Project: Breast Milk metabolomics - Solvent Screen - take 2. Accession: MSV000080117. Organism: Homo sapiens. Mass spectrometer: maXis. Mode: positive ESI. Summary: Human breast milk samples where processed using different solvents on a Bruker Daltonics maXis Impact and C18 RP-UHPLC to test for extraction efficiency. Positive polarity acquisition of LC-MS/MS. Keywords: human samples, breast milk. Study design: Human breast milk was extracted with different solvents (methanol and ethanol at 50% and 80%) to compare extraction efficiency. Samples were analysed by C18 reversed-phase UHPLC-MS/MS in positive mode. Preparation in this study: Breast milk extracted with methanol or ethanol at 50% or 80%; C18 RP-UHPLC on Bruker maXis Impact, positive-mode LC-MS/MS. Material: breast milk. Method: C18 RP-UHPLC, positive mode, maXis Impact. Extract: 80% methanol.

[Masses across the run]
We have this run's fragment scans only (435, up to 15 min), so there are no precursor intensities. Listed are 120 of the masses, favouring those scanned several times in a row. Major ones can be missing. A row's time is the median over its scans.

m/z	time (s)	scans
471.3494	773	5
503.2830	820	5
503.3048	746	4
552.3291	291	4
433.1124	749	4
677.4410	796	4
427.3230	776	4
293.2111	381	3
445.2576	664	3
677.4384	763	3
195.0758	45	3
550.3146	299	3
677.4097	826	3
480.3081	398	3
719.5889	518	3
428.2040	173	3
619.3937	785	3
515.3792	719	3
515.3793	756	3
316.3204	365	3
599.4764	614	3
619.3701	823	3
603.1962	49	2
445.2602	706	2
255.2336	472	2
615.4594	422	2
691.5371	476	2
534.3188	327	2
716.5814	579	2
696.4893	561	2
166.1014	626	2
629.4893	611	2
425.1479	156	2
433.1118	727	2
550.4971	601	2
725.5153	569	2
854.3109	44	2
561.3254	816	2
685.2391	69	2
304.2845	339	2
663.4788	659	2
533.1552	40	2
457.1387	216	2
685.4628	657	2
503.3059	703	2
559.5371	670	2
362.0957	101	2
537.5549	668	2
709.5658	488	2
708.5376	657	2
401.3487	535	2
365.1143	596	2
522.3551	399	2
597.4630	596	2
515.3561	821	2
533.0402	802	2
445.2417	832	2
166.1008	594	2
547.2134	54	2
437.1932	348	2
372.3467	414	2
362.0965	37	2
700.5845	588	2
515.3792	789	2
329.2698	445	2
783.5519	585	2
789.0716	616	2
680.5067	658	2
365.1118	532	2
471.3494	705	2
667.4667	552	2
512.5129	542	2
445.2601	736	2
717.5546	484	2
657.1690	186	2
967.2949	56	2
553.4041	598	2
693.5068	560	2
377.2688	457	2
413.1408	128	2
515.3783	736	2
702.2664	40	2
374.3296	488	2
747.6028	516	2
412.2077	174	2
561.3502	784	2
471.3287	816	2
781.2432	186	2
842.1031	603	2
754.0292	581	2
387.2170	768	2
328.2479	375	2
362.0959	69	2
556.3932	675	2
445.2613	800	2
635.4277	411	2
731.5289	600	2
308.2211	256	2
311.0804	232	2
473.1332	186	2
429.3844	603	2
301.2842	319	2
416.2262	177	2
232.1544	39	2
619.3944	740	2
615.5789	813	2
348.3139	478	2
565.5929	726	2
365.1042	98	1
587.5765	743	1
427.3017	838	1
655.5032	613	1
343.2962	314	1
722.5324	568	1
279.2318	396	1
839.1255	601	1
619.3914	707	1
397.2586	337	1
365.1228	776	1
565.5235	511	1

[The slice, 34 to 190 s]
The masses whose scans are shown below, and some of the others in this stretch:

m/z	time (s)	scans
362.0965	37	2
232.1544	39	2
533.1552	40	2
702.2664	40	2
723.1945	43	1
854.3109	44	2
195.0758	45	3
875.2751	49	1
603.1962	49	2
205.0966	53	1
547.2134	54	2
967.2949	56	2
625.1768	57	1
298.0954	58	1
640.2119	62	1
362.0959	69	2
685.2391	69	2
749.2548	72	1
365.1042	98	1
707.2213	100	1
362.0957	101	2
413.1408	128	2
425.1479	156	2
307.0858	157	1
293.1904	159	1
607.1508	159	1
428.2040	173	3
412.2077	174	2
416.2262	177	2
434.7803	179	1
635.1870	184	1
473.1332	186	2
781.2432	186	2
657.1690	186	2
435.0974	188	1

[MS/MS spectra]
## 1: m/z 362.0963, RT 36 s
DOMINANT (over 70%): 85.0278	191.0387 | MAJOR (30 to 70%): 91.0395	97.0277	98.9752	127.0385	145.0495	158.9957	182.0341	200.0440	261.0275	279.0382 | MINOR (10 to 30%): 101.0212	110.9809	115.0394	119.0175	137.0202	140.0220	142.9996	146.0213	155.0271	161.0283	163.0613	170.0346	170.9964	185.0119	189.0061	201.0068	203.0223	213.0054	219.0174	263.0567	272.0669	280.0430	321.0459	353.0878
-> Neutral losses: C6H10O5 to 200.0440, C6H12O6 to 182.0341.

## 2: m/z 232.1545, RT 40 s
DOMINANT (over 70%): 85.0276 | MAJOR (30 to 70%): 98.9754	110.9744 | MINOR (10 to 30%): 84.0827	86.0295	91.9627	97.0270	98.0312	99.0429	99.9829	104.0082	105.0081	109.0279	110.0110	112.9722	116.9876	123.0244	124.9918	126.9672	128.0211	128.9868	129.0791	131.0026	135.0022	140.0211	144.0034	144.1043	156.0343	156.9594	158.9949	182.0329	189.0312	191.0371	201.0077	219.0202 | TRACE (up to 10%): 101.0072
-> Best ion formula, uncertain: C11H22NO4+. Some main peaks are unassigned, so the spectrum may be mixed.

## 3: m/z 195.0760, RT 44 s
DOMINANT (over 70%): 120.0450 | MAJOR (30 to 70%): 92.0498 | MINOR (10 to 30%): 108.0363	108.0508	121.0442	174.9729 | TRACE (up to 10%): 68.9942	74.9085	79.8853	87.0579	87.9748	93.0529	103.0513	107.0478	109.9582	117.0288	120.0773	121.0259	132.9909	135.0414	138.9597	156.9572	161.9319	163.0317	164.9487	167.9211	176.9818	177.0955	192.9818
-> [M+H]+ of C9H10N2O3; best candidate, uncertain: 4-Aminohippuric acid, Nc1ccc(C(=O)NCC(=O)O)cc1. Estimated probability 0.58. Likely class: Benzene and substituted derivatives.
Possible structures for C9H10N2O3 [M+H]+ (probability): 4-Aminohippuric acid, Nc1ccc(C(=O)NCC(=O)O)cc1: 58%; 4-pyridylacetylglycine, O=C(O)CNC(=O)Cc1ccncc1: 4%; Cc1ccnc(C(=O)OC(=O)CN)c1: 4%; not listed: 34%

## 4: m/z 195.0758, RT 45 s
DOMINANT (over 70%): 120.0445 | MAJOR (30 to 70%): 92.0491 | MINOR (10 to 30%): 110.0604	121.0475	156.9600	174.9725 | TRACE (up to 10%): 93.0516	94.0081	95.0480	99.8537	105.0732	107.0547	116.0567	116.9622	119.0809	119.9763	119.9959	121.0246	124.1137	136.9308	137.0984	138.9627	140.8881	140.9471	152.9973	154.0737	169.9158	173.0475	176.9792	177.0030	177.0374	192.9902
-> [M+H]+ of C9H10N2O3; best candidate, uncertain: 4-Aminohippuric acid, Nc1ccc(C(=O)NCC(=O)O)cc1. Estimated probability 0.58.
Possible structures for C9H10N2O3 [M+H]+ (probability): 4-Aminohippuric acid, Nc1ccc(C(=O)NCC(=O)O)cc1: 58%; Cc1ccnc(C(=O)OC(=O)CN)c1: 20%; 2-[(3-aminobenzoyl)amino]acetic acid, Nc1cccc(C(=O)NCC(=O)O)c1: 4%; not listed: 18%

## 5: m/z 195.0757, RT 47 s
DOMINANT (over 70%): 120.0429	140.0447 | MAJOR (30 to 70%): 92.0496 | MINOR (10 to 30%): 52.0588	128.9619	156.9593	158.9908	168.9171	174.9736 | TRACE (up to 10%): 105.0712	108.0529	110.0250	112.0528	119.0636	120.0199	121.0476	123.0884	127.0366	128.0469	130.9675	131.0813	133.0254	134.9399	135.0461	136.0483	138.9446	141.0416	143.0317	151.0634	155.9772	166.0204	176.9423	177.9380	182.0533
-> [M+H]+ of C9H10N2O3; best candidate, uncertain: 4-Aminohippuric acid, Nc1ccc(C(=O)NCC(=O)O)cc1. Some main peaks are unassigned, so the spectrum may be mixed.

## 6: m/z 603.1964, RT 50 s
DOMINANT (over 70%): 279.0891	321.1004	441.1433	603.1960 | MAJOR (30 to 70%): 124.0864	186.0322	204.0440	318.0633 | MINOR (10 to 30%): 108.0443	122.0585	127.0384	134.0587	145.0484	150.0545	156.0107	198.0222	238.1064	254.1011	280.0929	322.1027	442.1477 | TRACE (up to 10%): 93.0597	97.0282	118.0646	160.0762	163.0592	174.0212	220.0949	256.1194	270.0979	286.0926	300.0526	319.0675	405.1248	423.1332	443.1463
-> Tentatively Cc1cc(C)nc(NS(=O)(=O)c2ccc(NC3OC(CO)C(OC4OC(CO)C(O)C(O)C4O)C(O)C3O)cc2)n1 or a related isomer (C24H34N4O12S, [M+H]+). Estimated probability 0.63. Likely class: Benzene and substituted derivatives.

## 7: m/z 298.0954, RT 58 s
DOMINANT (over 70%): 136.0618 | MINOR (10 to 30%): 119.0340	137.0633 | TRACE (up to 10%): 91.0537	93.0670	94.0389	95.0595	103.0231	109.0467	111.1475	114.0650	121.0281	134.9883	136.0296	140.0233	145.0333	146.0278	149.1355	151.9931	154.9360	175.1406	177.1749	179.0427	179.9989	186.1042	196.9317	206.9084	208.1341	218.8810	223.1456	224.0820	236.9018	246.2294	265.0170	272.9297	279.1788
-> C11H16N5O3S+; most likely C11H15N5O3S as [M+H]+. No structure assigned. Estimated probability 0.84. Likely class: 5'-deoxyribonucleosides.
Possible structures for C11H15N5O3S [M+H]+ (probability): 5'-methylthioadenosine, CSCC1OC(n2cnc3c(N)ncnc32)C(O)C1O: 38%; CSC1C(O)C(CO)OC1n1cnc2c(N)ncnc21: 9%; not listed: 53%

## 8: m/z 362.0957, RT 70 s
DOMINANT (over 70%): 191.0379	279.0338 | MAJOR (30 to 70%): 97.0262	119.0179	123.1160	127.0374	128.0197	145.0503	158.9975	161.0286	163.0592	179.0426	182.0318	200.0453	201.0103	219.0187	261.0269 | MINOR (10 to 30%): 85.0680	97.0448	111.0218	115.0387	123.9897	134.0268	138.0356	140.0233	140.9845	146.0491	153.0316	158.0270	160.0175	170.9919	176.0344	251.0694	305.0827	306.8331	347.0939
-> Neutral losses: C6H10O5 to 200.0453, C6H12O6 to 182.0318.

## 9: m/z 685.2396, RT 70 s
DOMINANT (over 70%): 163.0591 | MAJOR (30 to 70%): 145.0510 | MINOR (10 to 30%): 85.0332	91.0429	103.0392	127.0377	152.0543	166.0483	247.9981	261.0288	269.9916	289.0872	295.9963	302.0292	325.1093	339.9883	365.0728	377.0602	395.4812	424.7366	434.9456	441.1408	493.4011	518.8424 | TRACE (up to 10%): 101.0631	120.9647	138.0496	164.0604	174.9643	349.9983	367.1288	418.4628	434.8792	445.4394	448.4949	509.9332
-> Best ion formula, uncertain: C24H45O22+. Estimated probability 0.80.

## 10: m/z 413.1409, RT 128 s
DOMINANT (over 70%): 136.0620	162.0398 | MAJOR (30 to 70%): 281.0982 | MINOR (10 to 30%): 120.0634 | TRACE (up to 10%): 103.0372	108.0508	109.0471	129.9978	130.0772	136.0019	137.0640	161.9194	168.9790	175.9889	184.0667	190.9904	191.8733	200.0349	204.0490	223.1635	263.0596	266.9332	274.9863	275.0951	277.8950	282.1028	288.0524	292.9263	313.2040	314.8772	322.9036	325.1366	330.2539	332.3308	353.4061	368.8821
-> [M+H]+ of C15H20N6O8; best candidate, uncertain: N6-Threonylcarbamoyladenosine, CC(O)C(NC(=O)Nc1ncnc2c1ncn2C1OC(CO)C(O)C1O)C(=O)O. Estimated probability 0.67. Likely class: Purine nucleosides.
Possible structures for C15H20N6O8 [M+H]+ (probability): N6-Threonylcarbamoyladenosine, CC(O)C(NC(=O)Nc1ncnc2c1ncn2C1OC(CO)C(O)C1O)C(=O)O: 67%; CC(O)C(NC(=O)Nc1ncnc2c1ncn2C1(CO)OCC(O)C1O)C(=O)O: 6%; CC(O)C(NC(=O)Nc1ncnc2c1ncn2C1(O)COC(CO)C1O)C(=O)O: 4%; CC(O)C(NC(=O)Nc1nc2cncnc2n1C1OC(CO)C(O)C1O)C(=O)O: 3%; not listed: 20%

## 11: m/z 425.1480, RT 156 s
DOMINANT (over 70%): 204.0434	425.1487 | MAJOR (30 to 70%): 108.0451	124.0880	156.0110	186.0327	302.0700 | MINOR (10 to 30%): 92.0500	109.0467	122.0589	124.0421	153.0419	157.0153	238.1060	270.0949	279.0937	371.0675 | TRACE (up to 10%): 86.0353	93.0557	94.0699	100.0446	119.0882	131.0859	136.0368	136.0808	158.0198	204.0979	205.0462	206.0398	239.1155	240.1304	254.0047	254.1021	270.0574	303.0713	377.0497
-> Best ion formula, uncertain: C18H25N4O6S+. Estimated probability 0.72.
Possible structures for C18H24N4O6S [M+H]+ (probability): Cc1cc(C)nc(NS(=O)(=O)c2ccc(NC3OC(C)C(O)C(O)C3O)cc2)n1 (in silico): 15%; not listed: 85%

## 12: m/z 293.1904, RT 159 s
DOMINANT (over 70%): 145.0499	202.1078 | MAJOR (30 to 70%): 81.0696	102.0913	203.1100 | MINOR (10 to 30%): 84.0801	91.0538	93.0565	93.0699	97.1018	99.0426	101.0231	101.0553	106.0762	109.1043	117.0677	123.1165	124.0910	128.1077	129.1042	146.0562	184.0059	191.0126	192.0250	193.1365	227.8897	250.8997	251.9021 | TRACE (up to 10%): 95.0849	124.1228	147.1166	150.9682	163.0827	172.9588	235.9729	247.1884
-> Small ions: 97.1018 C7H13+, 84.0801 C5H10N+.

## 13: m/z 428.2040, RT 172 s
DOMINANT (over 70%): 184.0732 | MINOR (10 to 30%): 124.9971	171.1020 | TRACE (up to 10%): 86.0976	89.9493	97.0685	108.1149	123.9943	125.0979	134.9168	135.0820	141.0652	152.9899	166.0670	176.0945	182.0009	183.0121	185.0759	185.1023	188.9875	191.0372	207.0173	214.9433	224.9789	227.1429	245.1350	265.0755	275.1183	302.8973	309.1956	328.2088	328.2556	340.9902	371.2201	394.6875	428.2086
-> A weak lead: LPC 9:1;O2, C17H34NO9P, [M+H]+. Estimated probability 0.65.

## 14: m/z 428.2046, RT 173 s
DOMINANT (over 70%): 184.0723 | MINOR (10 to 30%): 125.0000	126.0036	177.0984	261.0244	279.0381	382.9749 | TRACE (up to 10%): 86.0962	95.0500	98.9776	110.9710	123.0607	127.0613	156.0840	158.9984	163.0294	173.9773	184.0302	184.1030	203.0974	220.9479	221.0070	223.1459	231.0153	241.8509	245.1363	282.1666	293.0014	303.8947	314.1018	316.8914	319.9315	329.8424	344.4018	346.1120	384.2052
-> A weak lead: LPC 9:1;O2, C17H34NO9P, [M+H]+. A better scan would help confirm this. Estimated probability 0.66.

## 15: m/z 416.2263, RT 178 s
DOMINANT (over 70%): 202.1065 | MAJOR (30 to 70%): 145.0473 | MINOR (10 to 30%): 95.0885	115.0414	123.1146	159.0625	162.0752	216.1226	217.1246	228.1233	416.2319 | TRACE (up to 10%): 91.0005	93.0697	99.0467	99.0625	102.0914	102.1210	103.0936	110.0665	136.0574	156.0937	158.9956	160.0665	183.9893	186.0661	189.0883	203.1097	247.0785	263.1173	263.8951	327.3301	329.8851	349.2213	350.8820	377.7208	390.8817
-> C20H34NO8+; most likely C20H33NO8 as [M+H]+. No structure assigned. A better scan would help confirm this. Estimated probability 0.92.
Possible structures for C20H33NO8 [M+H]+ (probability): COC(=O)CCC(=O)OCCN1C(C)(C)CC(OC(=O)CCC(=O)O)CC1(C)C (in silico): 16%; not listed: 84%

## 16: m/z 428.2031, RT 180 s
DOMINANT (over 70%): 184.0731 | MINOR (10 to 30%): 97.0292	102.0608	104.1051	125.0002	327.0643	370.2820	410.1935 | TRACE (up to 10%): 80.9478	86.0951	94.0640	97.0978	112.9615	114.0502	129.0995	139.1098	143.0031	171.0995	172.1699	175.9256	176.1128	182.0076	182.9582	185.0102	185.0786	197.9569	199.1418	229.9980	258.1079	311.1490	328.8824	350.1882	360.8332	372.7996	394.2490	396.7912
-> Best ion formula, uncertain: C17H35NO9P+. Estimated probability 0.56.

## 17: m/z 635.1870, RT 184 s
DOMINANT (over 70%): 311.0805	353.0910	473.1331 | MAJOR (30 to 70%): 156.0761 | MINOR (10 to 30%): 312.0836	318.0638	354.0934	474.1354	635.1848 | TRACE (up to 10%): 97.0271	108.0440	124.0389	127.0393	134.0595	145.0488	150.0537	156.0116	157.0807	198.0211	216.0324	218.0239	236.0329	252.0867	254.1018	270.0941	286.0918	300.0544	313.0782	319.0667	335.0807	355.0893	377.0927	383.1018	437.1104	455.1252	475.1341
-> Likely COc1cc(NS(=O)(=O)c2ccc(NC3OC(CO)C(OC4OC(CO)C(O)C(O)C4O)C(O)C3O)cc2)nc(OC)n1 or a close isomer (C24H34N4O14S, [M+H]+). Estimated probability 0.74.

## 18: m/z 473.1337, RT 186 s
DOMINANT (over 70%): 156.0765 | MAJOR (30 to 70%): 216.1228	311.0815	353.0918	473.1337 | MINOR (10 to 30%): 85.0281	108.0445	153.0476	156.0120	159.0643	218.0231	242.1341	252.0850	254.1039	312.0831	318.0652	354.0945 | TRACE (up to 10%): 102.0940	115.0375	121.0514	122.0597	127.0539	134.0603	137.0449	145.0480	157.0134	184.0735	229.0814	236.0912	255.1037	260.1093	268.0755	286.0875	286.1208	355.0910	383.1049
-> C18H25N4O9S+; most likely C18H24N4O9S as [M+H]+. No structure assigned. Estimated probability 0.93. Likely class: Benzene and substituted derivatives. A better scan would help confirm this.
Possible structures for C18H24N4O9S [M+H]+ (probability): COc1cc(NS(=O)(=O)c2ccc(NC3OC(CO)C(O)C(O)C3O)cc2)nc(OC)n1 (in silico): 16%; not listed: 84%

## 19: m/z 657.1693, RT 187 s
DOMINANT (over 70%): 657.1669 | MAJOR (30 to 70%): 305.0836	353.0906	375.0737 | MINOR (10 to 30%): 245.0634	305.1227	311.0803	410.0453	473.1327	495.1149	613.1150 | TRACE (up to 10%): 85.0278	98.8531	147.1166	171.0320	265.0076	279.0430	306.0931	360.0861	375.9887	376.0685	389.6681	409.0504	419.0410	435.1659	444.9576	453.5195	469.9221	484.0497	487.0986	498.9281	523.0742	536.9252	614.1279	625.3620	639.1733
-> Appears at about the same time as scan 17, and the two masses fit one molecule, C24H34N4O14S, as [M+H]+ there and [M+Na]+ here. Tentatively COc1cc(NS(=O)(=O)c2ccc(NC3OC(CO)C(OC4OC(CO)C(O)C(O)C4O)C(O)C3O)cc2)nc(OC)n1 or a related isomer (C24H34N4O14S, [M+Na]+). This ion alone may not settle the call. Estimated probability 0.65.

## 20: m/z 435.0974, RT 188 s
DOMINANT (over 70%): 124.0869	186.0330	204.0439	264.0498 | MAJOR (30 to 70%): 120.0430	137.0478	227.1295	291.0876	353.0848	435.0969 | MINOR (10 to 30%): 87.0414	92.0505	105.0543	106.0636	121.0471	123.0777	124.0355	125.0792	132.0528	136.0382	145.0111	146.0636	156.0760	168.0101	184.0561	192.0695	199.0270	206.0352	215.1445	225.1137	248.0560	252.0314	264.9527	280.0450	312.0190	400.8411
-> Tentative formulas, best first: C18H19N4O7S+ 0.12. Small ions: 105.0543 C4H9O3+.

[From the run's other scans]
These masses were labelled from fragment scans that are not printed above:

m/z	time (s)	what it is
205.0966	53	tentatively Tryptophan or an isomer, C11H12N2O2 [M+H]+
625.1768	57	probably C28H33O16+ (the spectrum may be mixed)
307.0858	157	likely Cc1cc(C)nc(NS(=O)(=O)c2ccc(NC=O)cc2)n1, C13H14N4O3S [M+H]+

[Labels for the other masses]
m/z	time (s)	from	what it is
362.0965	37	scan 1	unlabelled
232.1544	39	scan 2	tentatively C11H22NO4+ (the spectrum may be mixed)
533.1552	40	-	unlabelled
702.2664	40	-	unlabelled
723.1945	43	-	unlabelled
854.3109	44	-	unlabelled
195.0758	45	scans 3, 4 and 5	tentatively 4-Aminohippuric acid, C9H10N2O3 [M+H]+
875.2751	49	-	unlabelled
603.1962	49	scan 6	tentatively Cc1cc(C)nc(NS(=O)(=O)c2ccc(NC3OC(CO)C(OC4OC(CO)C(O)C(O)C4O)C(O)C3O)cc2)n1 or an isomer, C24H34N4O12S [M+H]+
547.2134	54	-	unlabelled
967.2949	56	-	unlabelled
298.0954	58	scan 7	probably C11H15N5O3S [M+H]+
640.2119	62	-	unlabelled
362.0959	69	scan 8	unlabelled
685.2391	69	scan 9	tentatively C24H45O22+
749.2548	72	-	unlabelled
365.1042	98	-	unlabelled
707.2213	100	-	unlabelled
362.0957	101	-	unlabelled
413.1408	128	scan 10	tentatively N6-Threonylcarbamoyladenosine, C15H20N6O8 [M+H]+
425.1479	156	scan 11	tentatively C18H25N4O6S+
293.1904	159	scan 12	unlabelled
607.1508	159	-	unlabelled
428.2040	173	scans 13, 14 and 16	tentatively LPC 9:1;O2, C17H34NO9P [M+H]+
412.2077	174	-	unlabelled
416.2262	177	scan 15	probably C20H33NO8 [M+H]+
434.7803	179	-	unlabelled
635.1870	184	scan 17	likely COc1cc(NS(=O)(=O)c2ccc(NC3OC(CO)C(OC4OC(CO)C(O)C(O)C4O)C(O)C3O)cc2)nc(OC)n1 or an isomer, C24H34N4O14S [M+H]+
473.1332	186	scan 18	probably C18H24N4O9S [M+H]+
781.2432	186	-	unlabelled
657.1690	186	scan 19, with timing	probably [M+Na]+ of the molecule that gives 635.1870 (C24H34N4O14S)
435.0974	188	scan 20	unlabelled

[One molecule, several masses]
- At 184 s, 2 masses probably come from one molecule, likely COc1cc(NS(=O)(=O)c2ccc(NC3OC(CO)C(OC4OC(CO)C(O)C(O)C4O)C(O)C3O)cc2)nc(OC)n1 or an isomer (C24H34N4O14S): 635.1870 [M+H]+ and 657.1690 [M+Na]+.